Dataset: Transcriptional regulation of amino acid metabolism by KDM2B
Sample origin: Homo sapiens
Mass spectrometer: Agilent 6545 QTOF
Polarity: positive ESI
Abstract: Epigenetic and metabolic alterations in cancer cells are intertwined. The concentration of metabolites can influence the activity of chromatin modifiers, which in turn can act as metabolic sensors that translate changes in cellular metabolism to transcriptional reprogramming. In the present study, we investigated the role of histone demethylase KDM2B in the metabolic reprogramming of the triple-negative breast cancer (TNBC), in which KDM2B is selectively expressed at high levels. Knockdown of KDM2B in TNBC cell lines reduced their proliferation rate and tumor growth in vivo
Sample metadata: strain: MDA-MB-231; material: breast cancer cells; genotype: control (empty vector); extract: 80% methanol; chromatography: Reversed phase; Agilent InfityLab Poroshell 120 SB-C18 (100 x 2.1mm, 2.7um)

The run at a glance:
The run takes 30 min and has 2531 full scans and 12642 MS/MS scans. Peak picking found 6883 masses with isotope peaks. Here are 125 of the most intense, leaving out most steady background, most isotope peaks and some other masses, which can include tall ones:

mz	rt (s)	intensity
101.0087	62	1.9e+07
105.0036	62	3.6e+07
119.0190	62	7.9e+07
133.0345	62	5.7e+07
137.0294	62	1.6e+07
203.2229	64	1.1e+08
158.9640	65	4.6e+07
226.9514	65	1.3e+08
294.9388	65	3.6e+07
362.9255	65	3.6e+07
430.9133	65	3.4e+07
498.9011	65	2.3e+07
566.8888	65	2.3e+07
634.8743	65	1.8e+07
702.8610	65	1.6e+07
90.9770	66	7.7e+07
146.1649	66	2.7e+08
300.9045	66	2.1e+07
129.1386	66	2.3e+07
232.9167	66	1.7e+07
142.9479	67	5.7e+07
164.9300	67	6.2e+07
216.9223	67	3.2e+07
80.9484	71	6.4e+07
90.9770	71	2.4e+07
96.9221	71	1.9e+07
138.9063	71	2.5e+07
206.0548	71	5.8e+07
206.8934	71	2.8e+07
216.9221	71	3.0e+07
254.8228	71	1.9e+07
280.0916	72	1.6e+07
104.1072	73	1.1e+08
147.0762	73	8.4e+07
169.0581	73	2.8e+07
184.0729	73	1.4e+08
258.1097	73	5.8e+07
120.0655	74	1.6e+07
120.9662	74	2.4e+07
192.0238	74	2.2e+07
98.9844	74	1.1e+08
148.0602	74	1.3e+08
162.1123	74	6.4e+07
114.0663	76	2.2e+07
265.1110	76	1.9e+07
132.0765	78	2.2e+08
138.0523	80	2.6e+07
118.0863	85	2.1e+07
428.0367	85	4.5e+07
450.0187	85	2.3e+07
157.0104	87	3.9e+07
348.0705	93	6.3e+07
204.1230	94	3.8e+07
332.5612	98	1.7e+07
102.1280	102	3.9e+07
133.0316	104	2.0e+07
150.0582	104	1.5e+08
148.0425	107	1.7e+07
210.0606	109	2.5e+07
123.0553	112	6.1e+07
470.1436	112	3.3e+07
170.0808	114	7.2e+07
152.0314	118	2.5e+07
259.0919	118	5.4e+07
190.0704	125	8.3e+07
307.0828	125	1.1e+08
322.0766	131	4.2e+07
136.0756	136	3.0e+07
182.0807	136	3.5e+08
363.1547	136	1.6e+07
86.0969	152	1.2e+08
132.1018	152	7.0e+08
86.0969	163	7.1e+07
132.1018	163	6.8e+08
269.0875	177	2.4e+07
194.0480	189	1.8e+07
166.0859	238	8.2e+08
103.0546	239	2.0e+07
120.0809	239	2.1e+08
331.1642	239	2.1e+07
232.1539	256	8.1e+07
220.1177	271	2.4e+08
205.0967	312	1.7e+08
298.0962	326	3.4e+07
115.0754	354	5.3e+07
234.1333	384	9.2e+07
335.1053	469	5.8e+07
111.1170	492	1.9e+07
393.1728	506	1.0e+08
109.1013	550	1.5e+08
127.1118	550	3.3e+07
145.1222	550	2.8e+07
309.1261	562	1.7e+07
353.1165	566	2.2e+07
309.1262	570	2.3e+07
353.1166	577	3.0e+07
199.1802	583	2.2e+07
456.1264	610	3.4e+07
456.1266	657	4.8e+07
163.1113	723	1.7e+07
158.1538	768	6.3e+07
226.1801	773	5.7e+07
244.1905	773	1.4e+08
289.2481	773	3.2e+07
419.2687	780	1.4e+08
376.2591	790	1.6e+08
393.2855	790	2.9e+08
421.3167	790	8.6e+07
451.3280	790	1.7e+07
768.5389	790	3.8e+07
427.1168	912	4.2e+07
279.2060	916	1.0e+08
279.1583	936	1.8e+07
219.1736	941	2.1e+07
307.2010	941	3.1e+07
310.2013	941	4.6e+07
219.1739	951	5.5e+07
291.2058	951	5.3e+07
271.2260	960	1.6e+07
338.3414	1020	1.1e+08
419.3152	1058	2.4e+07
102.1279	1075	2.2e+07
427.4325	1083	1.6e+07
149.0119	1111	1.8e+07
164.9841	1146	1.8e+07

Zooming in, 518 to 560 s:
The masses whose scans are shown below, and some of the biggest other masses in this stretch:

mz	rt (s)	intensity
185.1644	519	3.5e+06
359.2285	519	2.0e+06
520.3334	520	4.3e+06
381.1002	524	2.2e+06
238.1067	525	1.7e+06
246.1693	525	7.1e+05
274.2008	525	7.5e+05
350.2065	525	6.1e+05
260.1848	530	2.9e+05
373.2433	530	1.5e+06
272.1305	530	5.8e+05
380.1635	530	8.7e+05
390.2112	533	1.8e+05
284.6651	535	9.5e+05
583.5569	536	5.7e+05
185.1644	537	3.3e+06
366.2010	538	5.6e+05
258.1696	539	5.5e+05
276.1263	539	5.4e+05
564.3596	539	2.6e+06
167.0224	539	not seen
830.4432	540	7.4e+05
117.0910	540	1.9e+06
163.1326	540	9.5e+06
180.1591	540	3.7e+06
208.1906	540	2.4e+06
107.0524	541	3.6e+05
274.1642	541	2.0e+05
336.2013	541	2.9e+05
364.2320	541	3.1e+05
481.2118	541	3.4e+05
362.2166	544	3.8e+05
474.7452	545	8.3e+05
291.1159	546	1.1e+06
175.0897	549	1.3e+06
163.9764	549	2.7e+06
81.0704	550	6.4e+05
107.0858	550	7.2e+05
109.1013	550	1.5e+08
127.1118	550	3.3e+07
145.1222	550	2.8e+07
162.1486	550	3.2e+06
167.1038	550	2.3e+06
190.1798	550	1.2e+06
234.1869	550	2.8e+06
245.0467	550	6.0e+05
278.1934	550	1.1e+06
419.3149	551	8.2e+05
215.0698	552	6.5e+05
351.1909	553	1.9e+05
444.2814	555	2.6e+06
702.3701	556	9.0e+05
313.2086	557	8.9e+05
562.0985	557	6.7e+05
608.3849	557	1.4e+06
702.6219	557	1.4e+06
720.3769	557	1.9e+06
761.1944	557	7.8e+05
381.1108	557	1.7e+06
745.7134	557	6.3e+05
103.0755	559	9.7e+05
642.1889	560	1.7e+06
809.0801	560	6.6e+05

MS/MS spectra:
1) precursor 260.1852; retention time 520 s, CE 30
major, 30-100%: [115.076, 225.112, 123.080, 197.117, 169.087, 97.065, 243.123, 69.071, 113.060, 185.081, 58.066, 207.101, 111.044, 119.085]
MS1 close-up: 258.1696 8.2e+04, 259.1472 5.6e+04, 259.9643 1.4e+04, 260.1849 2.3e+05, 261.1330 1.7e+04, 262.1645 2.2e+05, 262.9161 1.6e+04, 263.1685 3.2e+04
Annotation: Likely formula C13H22O4 ([M+NH4]+, ion C13H26NO4+). Estimated probability 0.72.
Peak formulas, by exact mass:
- 69.071: C5H9+
- 97.065: C6H9O+
- 111.044: C6H7O2+
- 113.060: C6H9O2+
- 115.076: C6H11O2+
- 119.085: C9H11+
- 123.080: C8H11O+
- 197.117: C11H17O3+

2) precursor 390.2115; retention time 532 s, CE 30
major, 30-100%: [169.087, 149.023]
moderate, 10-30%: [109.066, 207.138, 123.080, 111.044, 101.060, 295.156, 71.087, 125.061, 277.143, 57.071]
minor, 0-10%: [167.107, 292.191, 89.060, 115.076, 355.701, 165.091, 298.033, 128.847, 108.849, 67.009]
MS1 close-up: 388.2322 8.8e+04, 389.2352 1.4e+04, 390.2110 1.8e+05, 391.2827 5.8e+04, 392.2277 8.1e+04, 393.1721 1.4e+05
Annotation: Ion formula C18H32NO8+; adduct and structure open. Estimated probability 0.91.
Peak formulas, by exact mass:
- 57.071: C4H9+
- 89.060: C4H9O2+
- 101.060: C5H9O2+
- 109.066: C7H9O+
- 111.044: C6H7O2+
- 115.076: C6H11O2+
- 123.080: C8H11O+
- 125.061: C7H9O2+
- 149.023: C8H5O3+
- 165.091: C10H13O2+
- 167.107: C10H15O2+
- 169.087: C9H13O3+
- 207.138: C13H19O2+
- 292.191: C17H26NO3+
- 295.156: C16H23O5+

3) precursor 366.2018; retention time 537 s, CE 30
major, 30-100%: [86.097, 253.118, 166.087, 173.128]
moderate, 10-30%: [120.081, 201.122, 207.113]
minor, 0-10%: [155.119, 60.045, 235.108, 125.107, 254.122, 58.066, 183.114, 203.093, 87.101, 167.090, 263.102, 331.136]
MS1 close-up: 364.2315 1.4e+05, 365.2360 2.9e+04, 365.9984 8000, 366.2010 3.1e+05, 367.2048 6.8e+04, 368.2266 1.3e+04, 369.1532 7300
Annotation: Likely formula C18H27N3O5 ([M+H]+, ion C18H28N3O5+). Estimated probability 0.97. Class: Polypeptides.
Possible structures for C18H27N3O5 [M+H]+ (probability):
- Ile-Ser-Phe, CCC(C)C(N)C(=O)NC(CO)C(=O)NC(Cc1ccccc1)C(=O)O, p=0.50
- Leu-Ser-Phe, CC(C)CC(N)C(=O)NC(CO)C(=O)NC(Cc1ccccc1)C(=O)O, p=0.12
- other, p=0.38
Peak formulas, by exact mass:
- 60.045: C2H6NO+
- 86.097: C5H12N+
- 120.081: C8H10N+
- 125.107: C7H13N2+
- 155.119: C8H15N2O+
- 166.087: C9H12NO2+
- 173.128: C8H17N2O2+
- 235.108: C12H15N2O3+

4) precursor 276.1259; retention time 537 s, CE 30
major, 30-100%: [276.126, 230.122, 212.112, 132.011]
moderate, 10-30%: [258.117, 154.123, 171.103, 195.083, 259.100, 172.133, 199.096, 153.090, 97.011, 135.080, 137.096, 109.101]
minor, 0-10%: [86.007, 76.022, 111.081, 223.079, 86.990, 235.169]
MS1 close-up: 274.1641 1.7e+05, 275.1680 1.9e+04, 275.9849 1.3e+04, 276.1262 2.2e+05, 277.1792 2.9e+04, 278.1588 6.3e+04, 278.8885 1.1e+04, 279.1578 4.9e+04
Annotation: Losses from the precursor: NH3 to 259.100, H2O to 258.117, CH2O2 to 230.122, CH2O2 + H2O to 212.112. Fragments with one fitting formula: 154.123 C9H16NO+, 137.096 C9H13O+, 111.081 C7H11O+, 109.101 C8H13+.

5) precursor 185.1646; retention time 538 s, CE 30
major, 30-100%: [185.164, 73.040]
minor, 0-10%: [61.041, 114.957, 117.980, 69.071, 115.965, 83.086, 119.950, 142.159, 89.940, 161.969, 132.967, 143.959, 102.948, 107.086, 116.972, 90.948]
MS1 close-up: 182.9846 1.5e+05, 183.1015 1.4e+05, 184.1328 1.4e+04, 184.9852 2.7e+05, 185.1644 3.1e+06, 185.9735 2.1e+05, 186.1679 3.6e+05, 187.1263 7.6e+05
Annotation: Best ion formula, uncertain: C10H21N2O+. Estimated probability 0.59.
Peak formulas, by exact mass:
- 69.071: C5H9+
- 73.040: C2H5N2O+
- 83.086: C6H11+
- 142.159: C9H20N+ loss of HNCO
- 185.164: C10H21N2O+ (precursor)

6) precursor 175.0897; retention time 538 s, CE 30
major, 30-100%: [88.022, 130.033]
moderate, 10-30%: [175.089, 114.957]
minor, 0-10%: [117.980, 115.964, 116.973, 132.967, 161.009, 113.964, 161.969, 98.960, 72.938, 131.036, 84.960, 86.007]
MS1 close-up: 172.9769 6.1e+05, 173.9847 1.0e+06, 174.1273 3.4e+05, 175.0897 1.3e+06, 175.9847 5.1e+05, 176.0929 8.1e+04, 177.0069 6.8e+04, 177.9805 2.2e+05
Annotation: Likely formula C7H14N2OS ([M+H]+, ion C7H15N2OS+). Estimated probability 0.89.
Possible structures for C7H14N2OS [M+H]+ (probability):
- N,N-dimethylmorpholine-4-carbothioamide, CN(C)C(=S)N1CCOCC1, p=0.37
- other, p=0.63
Peak formulas, by exact mass:
- 88.022: C3H6NS+ loss of C4H9NO
- 130.033: C5H8NOS+ loss of C2H7N
- 175.089: C7H15N2OS+ (precursor)

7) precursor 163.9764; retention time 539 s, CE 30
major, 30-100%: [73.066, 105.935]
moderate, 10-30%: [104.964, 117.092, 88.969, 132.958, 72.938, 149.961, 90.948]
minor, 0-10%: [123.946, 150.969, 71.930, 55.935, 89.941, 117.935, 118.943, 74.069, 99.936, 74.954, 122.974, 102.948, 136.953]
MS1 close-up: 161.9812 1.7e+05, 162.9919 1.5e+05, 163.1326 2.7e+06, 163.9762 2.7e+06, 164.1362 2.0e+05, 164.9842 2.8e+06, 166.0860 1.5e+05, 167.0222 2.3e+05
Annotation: Likely inorganic or metal-containing ion. Estimated probability 0.80.

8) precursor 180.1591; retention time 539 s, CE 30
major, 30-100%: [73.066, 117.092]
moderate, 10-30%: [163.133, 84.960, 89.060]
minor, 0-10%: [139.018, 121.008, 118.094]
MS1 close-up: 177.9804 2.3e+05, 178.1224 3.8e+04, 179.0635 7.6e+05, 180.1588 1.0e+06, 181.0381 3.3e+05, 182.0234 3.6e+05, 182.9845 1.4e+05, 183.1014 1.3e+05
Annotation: Likely Diethylene glycol diethyl ether, CCOCCOCCOCC (C8H18O3, [M+NH4]+). Estimated probability 0.75. Class: Organooxygen compounds.
Possible structures for C8H18O3 [M+NH4]+ (probability):
- Diethylene glycol diethyl ether, CCOCCOCCOCC, p=0.75
- other, p=0.25
Peak formulas, by exact mass:
- 73.066: C4H9O+
- 89.060: C4H9O2+
- 117.092: C6H13O2+
- 163.133: C8H19O3+ loss of NH3

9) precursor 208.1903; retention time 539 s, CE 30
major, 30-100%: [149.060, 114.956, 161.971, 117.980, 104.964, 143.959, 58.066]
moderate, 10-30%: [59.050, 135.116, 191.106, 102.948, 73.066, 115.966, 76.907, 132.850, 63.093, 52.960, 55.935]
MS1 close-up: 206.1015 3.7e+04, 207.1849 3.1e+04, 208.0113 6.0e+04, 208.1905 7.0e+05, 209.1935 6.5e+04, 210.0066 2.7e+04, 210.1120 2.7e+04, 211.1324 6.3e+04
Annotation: Best ion formula, uncertain: C10H26NO3+. This ion alone may not settle the call. Much of the strong signal is not assigned to this ion.

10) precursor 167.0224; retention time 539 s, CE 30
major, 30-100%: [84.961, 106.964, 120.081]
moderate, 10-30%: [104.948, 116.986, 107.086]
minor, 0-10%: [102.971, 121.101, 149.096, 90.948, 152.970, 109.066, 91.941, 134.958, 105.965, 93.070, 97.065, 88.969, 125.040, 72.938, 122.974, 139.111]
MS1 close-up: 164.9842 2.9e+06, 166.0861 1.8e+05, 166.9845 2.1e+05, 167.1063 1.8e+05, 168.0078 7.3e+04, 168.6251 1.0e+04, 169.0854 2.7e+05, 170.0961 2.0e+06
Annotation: Likely inorganic or metal-containing ion. Estimated probability 0.80.

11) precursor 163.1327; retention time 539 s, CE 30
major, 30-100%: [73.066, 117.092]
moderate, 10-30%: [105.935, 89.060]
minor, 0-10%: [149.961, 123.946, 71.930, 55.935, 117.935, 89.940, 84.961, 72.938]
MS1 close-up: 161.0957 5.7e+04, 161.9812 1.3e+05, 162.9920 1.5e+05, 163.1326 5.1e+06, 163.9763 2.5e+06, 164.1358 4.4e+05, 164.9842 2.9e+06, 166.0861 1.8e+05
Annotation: Elutes with scan 8, and the two masses fit one molecule, C8H18O3, as [M+NH4]+ there and [M+H]+ here. Likely Diethylene glycol diethyl ether, CCOCCOCCOCC (C8H18O3, [M+H]+). Estimated probability 0.75. Class: Organooxygen compounds.
Possible structures for C8H18O3 [M+H]+ (probability):
- Diethylene glycol diethyl ether, CCOCCOCCOCC, p=0.75
- 3,3-diethoxybutan-2-ol, CCOC(C)(OCC)C(C)O, p=0.03
- other, p=0.22
Peak formulas, by exact mass:
- 73.066: C4H9O+ loss of C4H10O2
- 89.060: C4H9O2+ loss of C4H10O
- 117.092: C6H13O2+ loss of C2H6O

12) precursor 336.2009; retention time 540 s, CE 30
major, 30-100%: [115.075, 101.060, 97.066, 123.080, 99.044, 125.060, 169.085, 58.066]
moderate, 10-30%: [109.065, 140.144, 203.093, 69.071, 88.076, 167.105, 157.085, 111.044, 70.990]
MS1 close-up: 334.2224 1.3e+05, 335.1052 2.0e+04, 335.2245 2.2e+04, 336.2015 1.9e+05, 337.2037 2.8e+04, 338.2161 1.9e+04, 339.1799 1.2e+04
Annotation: Ion formula C15H30NO7+; adduct and structure open. Estimated probability 0.95.
Peak formulas, by exact mass:
- 69.071: C5H9+
- 97.066: C6H9O+
- 99.044: C5H7O2+
- 101.060: C5H9O2+
- 109.065: C7H9O+
- 111.044: C6H7O2+
- 115.075: C6H11O2+
- 123.080: C8H11O+
- 125.060: C7H9O2+
- 203.093: C9H15O5+

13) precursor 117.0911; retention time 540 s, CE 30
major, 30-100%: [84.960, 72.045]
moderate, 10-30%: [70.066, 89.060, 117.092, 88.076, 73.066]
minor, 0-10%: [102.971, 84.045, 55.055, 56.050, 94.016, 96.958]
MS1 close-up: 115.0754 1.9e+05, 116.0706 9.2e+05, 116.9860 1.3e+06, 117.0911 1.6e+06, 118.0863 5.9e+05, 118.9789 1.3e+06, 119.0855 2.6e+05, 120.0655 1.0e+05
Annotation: Appears at about the same time as scan 8, which has this ion among its fragments, so it may be a piece formed before the scan. Without that clue: Losses from the precursor: C2H4 to 89.060. Fragments with one fitting formula: 89.060 C4H9O2+, 88.076 C4H10NO+, 72.045 C3H6NO+.

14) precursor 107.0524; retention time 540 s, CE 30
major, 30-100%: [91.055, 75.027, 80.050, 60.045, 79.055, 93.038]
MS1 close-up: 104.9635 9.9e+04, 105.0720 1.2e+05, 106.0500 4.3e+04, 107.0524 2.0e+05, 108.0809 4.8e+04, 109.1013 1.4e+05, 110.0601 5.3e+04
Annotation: Likely formula C4H10OS ([M+H]+, ion C4H11OS+).

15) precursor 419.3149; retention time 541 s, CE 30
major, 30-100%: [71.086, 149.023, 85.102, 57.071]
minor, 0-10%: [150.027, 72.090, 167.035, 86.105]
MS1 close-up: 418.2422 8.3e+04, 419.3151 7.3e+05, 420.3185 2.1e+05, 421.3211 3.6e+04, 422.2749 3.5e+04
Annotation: Fragments with one fitting formula: 85.102 C6H13+, 71.086 C5H11+.

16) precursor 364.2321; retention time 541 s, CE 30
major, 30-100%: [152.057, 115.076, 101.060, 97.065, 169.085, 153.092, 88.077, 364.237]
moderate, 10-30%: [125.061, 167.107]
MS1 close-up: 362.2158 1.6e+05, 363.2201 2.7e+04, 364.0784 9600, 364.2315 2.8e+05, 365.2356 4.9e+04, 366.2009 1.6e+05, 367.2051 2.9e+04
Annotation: Best ion formula, uncertain: C17H34NO7+. This ion alone may not settle the call. Estimated probability 0.74.
Peak formulas, by exact mass:
- 97.065: C6H9O+
- 101.060: C5H9O2+
- 115.076: C6H11O2+
- 125.061: C7H9O2+
- 153.092: C9H13O2+
- 167.107: C10H15O2+
- 364.237: C17H34NO7+ (precursor)

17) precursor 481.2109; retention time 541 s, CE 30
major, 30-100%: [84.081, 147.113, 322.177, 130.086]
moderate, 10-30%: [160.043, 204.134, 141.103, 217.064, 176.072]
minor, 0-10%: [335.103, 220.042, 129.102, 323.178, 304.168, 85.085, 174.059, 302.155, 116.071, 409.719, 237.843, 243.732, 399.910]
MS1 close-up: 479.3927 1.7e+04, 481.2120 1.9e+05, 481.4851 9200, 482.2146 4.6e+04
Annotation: Tentatively penicilloyl polylysine, CC1(C)SC(C(NC(=O)Cc2ccccc2)C(=O)NCCCCC(N)C(=O)O)NC1C(=O)O or a related isomer (C22H32N4O6S, [M+H]+). Estimated probability 0.52. Class: Carboxylic acids and derivatives.
Possible structures for C22H32N4O6S [M+H]+ (probability):
- penicilloyl polylysine, CC1(C)SC(C(NC(=O)Cc2ccccc2)C(=O)NCCCCC(N)C(=O)O)NC1C(=O)O, p=0.35
- other, p=0.65
Peak formulas, by exact mass:
- 84.081: C5H10N+
- 129.102: C6H13N2O+
- 130.086: C6H12NO2+
- 141.103: C7H13N2O+
- 147.113: C6H15N2O2+
- 160.043: C6H10NO2S+
- 176.072: C10H10NO2+
- 322.177: C16H24N3O4+
- 335.103: C11H19N4O6S+

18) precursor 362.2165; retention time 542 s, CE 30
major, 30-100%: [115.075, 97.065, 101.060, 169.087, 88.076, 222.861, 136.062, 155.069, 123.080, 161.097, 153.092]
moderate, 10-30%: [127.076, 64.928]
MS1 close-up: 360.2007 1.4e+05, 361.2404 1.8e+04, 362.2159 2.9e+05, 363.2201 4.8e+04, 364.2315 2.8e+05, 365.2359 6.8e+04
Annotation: Best ion formula, uncertain: C17H32NO7+. Estimated probability 0.69.
Possible structures for C17H28O7 [M+NH4]+ (probability):
- Monic acid A, CC(=CC(=O)O)CC1OCC(CC2OC2C(C)C(C)O)C(O)C1O, p=0.16
- other, p=0.84
Peak formulas, by exact mass:
- 88.076: C4H10NO+
- 97.065: C6H9O+
- 101.060: C5H9O2+
- 115.075: C6H11O2+
- 123.080: C8H11O+
- 127.076: C7H11O2+
- 153.092: C9H13O2+
- 161.097: C11H13O+
- 169.087: C9H13O3+

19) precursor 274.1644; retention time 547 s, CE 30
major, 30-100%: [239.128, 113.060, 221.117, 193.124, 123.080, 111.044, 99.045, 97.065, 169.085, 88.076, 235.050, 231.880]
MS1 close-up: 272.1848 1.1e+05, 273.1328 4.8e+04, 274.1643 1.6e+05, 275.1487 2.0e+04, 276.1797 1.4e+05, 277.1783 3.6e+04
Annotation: Best ion formula, uncertain: C13H24NO5+. Estimated probability 0.78.
Peak formulas, by exact mass:
- 88.076: C4H10NO+
- 97.065: C6H9O+
- 99.045: C5H7O2+
- 111.044: C6H7O2+
- 113.060: C6H9O2+
- 123.080: C8H11O+
- 193.124: C12H17O2+
- 221.117: C13H17O3+ loss of 2 H2O + NH3
- 239.128: C13H19O4+ loss of H2O + NH3

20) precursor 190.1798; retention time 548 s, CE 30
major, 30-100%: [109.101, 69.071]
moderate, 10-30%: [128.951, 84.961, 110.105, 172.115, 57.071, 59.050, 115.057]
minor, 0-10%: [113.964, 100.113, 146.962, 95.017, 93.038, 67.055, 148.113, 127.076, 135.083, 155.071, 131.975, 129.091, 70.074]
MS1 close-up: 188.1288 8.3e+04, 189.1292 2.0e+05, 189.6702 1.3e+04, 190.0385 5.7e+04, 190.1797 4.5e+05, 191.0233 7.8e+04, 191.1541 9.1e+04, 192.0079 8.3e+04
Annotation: Likely formula C10H20O2 ([M+NH4]+, ion C10H24NO2+). Estimated probability 0.97.
Peak formulas, by exact mass:
- 57.071: C4H9+
- 59.050: C3H7O+
- 67.055: C5H7+
- 69.071: C5H9+
- 109.101: C8H13+

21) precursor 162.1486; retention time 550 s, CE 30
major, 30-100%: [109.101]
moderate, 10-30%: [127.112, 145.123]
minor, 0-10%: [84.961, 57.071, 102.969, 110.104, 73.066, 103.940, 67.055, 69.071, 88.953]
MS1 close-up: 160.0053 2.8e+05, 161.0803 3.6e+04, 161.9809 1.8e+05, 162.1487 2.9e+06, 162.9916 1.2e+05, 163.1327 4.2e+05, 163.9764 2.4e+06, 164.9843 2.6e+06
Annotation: Likely formula C8H16O2 ([M+NH4]+, ion C8H20NO2+). Estimated probability 0.96.
Peak formulas, by exact mass:
- 57.071: C4H9+
- 73.066: C4H9O+ loss of C4H11NO
- 109.101: C8H13+ loss of 2 H2O + NH3
- 127.112: C8H15O+ loss of H2O + NH3
- 145.123: C8H17O2+ loss of NH3

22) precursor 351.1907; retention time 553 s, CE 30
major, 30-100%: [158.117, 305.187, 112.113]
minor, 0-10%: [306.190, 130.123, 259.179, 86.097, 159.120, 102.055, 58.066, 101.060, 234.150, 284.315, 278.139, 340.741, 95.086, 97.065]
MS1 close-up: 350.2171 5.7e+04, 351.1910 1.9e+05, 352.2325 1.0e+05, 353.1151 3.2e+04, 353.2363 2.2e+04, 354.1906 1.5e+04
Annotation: Likely formula C18H26N2O5 ([M+H]+, ion C18H27N2O5+). Estimated probability 1.00. Class: Carboxylic acids and derivatives.
Possible structures for C18H26N2O5 [M+H]+ (probability):
- CC(C)CC(NC(C)C(=O)NC(Cc1ccccc1)C(=O)O)C(=O)O, p=0.45
- CC(C)CC(NC(C)C(=O)O)C(=O)NC(Cc1ccccc1)C(=O)O, p=0.12
- CCC(C)C(NC(C)C(=O)NC(Cc1ccccc1)C(=O)O)C(=O)O (in silico), p=0.05
- other, p=0.38
Peak formulas, by exact mass:
- 86.097: C5H12N+
- 112.113: C7H14N+
- 130.123: C7H16NO+
- 305.187: C17H25N2O3+ loss of CH2O2

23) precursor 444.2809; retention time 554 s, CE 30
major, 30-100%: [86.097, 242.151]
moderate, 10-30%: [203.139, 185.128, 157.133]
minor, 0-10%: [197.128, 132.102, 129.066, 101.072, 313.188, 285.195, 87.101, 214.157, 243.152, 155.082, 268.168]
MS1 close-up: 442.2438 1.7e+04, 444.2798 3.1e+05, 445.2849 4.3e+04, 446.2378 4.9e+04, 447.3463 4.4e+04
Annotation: Likely formula C20H37N5O6 ([M+H]+, ion C20H38N5O6+). Estimated probability 1.00.
Peak formulas, by exact mass:
- 86.097: C5H12N+
- 129.066: C5H9N2O2+
- 132.102: C6H14NO2+
- 157.133: C8H17N2O+
- 185.128: C9H17N2O2+
- 203.139: C9H19N2O3+
- 242.151: C11H20N3O3+

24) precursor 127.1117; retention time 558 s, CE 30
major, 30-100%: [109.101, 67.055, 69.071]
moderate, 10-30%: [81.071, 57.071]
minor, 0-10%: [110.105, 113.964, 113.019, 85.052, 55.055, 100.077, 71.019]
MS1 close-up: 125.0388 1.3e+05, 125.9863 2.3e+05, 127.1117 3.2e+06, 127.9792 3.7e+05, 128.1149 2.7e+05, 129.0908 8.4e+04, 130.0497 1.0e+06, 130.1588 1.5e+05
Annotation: Appears at about the same time as scan 21, and together they fit one molecule, C8H16O2, as [M+NH4]+ there and [M+H-H2O]+ here. So this ion is probably C8H15O+.
Possible structures for C8H14O [M+H]+ (probability):
- sulcatone, CC(=O)CCC=C(C)C, p=0.44
- 5-Octen-2-one, CCC=CCCC(C)=O, p=0.05
- 3,5-dimethylcyclohexanone, CC1CC(=O)CC(C)C1, p=0.04
- 5-Methyl-5-hepten-2-one, CC=C(C)CCC(C)=O, p=0.03
- other, p=0.44
Peak formulas, by exact mass:
- 55.055: C4H7+ loss of C4H8O
- 57.071: C4H9+ loss of C4H6O
- 67.055: C5H7+ loss of C3H8O
- 69.071: C5H9+ loss of C3H6O
- 81.071: C6H9+ loss of C2H6O
- 109.101: C8H13+ loss of H2O

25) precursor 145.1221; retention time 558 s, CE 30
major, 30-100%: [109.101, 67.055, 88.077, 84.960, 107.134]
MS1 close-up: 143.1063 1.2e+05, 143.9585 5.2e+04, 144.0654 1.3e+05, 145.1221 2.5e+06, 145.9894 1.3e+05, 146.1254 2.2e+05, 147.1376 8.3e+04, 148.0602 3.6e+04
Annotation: Elutes with scan 21, and the two masses fit one molecule, C8H16O2, as [M+NH4]+ there and [M+H]+ here. So this ion is probably C8H17O2+.
Possible structures for C8H16O2 [M+H]+ (probability):
- 1,4-cyclohexanedimethanol, OCC1CCC(CO)CC1, p=0.06
- 1,6-dimethylcyclohexane-1,3-diol, CC1CCC(O)CC1(C)O, p=0.05
- 1,5,5-trimethylcyclopentane-1,3-diol, CC1(C)CC(O)CC1(C)O, p=0.03
- other, p=0.86
Peak formulas, by exact mass:
- 67.055: C5H7+
- 109.101: C8H13+ loss of 2 H2O

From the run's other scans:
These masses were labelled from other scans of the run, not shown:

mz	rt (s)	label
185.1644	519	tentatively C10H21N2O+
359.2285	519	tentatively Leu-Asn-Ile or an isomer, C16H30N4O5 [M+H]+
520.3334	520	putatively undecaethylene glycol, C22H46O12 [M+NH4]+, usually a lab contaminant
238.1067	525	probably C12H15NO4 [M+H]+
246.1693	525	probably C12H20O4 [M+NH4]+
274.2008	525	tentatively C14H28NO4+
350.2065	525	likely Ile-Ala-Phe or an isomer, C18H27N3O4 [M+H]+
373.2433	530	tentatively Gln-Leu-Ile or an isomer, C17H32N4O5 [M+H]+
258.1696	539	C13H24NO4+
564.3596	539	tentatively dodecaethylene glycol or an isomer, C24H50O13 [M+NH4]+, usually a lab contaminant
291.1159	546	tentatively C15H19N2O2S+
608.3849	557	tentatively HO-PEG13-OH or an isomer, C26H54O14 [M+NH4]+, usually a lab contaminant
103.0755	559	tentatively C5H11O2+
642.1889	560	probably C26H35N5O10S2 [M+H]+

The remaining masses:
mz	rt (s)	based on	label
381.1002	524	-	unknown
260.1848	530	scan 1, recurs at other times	probably C13H22O4 [M+NH4]+ (perhaps background, or a peak's tail)
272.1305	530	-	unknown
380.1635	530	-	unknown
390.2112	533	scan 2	C18H32NO8+
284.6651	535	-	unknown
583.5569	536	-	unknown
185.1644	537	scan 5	tentatively C10H21N2O+
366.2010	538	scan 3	probably C18H27N3O5 [M+H]+
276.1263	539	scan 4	unknown
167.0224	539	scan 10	probably an inorganic or metal-containing ion (not in the survey scan, so doubtful)
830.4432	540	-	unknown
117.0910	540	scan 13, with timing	probably an in-source fragment of the molecule that gives 163.1326 (likely Diethylene glycol diethyl ether), usually a lab contaminant
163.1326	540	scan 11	likely Diethylene glycol diethyl ether, C8H18O3 [M+H]+, usually a lab contaminant
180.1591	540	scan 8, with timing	probably [M+NH4]+ of the molecule that gives 163.1326 (likely Diethylene glycol diethyl ether), usually a lab contaminant
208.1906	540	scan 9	tentatively C10H26NO3+ (the spectrum may be mixed)
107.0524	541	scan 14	probably C4H10OS [M+H]+
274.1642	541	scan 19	tentatively C13H24NO5+
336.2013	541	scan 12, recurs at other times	C15H30NO7+ (perhaps background, or a peak's tail)
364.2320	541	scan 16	tentatively C17H34NO7+
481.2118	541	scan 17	tentatively penicilloyl polylysine or an isomer, C22H32N4O6S [M+H]+
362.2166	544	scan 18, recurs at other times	tentatively C17H32NO7+ (perhaps background, or a peak's tail)
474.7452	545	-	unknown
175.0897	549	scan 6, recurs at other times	probably C7H14N2OS [M+H]+ (perhaps background, or a peak's tail)
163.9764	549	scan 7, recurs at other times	probably an inorganic or metal-containing ion (perhaps background, or a peak's tail)
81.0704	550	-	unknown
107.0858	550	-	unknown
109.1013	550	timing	probably [M+H-2H2O]+ of the molecule that gives 162.1486 (C8H16O2)
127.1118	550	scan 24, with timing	probably [M+H-H2O]+ of the molecule that gives 162.1486 (C8H16O2)
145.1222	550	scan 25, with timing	probably [M+H]+ of the molecule that gives 162.1486 (C8H16O2)
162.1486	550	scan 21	probably C8H16O2 [M+NH4]+
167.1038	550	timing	probably [M+Na]+ of the molecule that gives 162.1486 (C8H16O2)
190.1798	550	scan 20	probably C10H20O2 [M+NH4]+
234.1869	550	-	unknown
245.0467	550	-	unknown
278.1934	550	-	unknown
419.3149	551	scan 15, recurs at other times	unknown (perhaps background, or a peak's tail)
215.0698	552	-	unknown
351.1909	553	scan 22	probably C18H26N2O5 [M+H]+
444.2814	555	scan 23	probably C20H37N5O6 [M+H]+
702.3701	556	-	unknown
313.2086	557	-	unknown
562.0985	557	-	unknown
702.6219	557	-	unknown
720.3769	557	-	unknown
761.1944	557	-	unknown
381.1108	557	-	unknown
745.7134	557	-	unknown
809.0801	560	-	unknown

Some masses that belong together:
- At 540 s, 3 masses probably come from one molecule, likely Diethylene glycol diethyl ether (C8H18O3), usually a lab contaminant: 163.1326 [M+H]+, 180.1591 [M+NH4]+ and 117.0910 fragment.
- At 550 s, 5 masses probably come from one molecule, C8H16O2: 162.1486 [M+NH4]+, 145.1222 [M+H]+, 167.1038 [M+Na]+, 127.1118 [M+H-H2O]+ and 109.1013 [M+H-2H2O]+.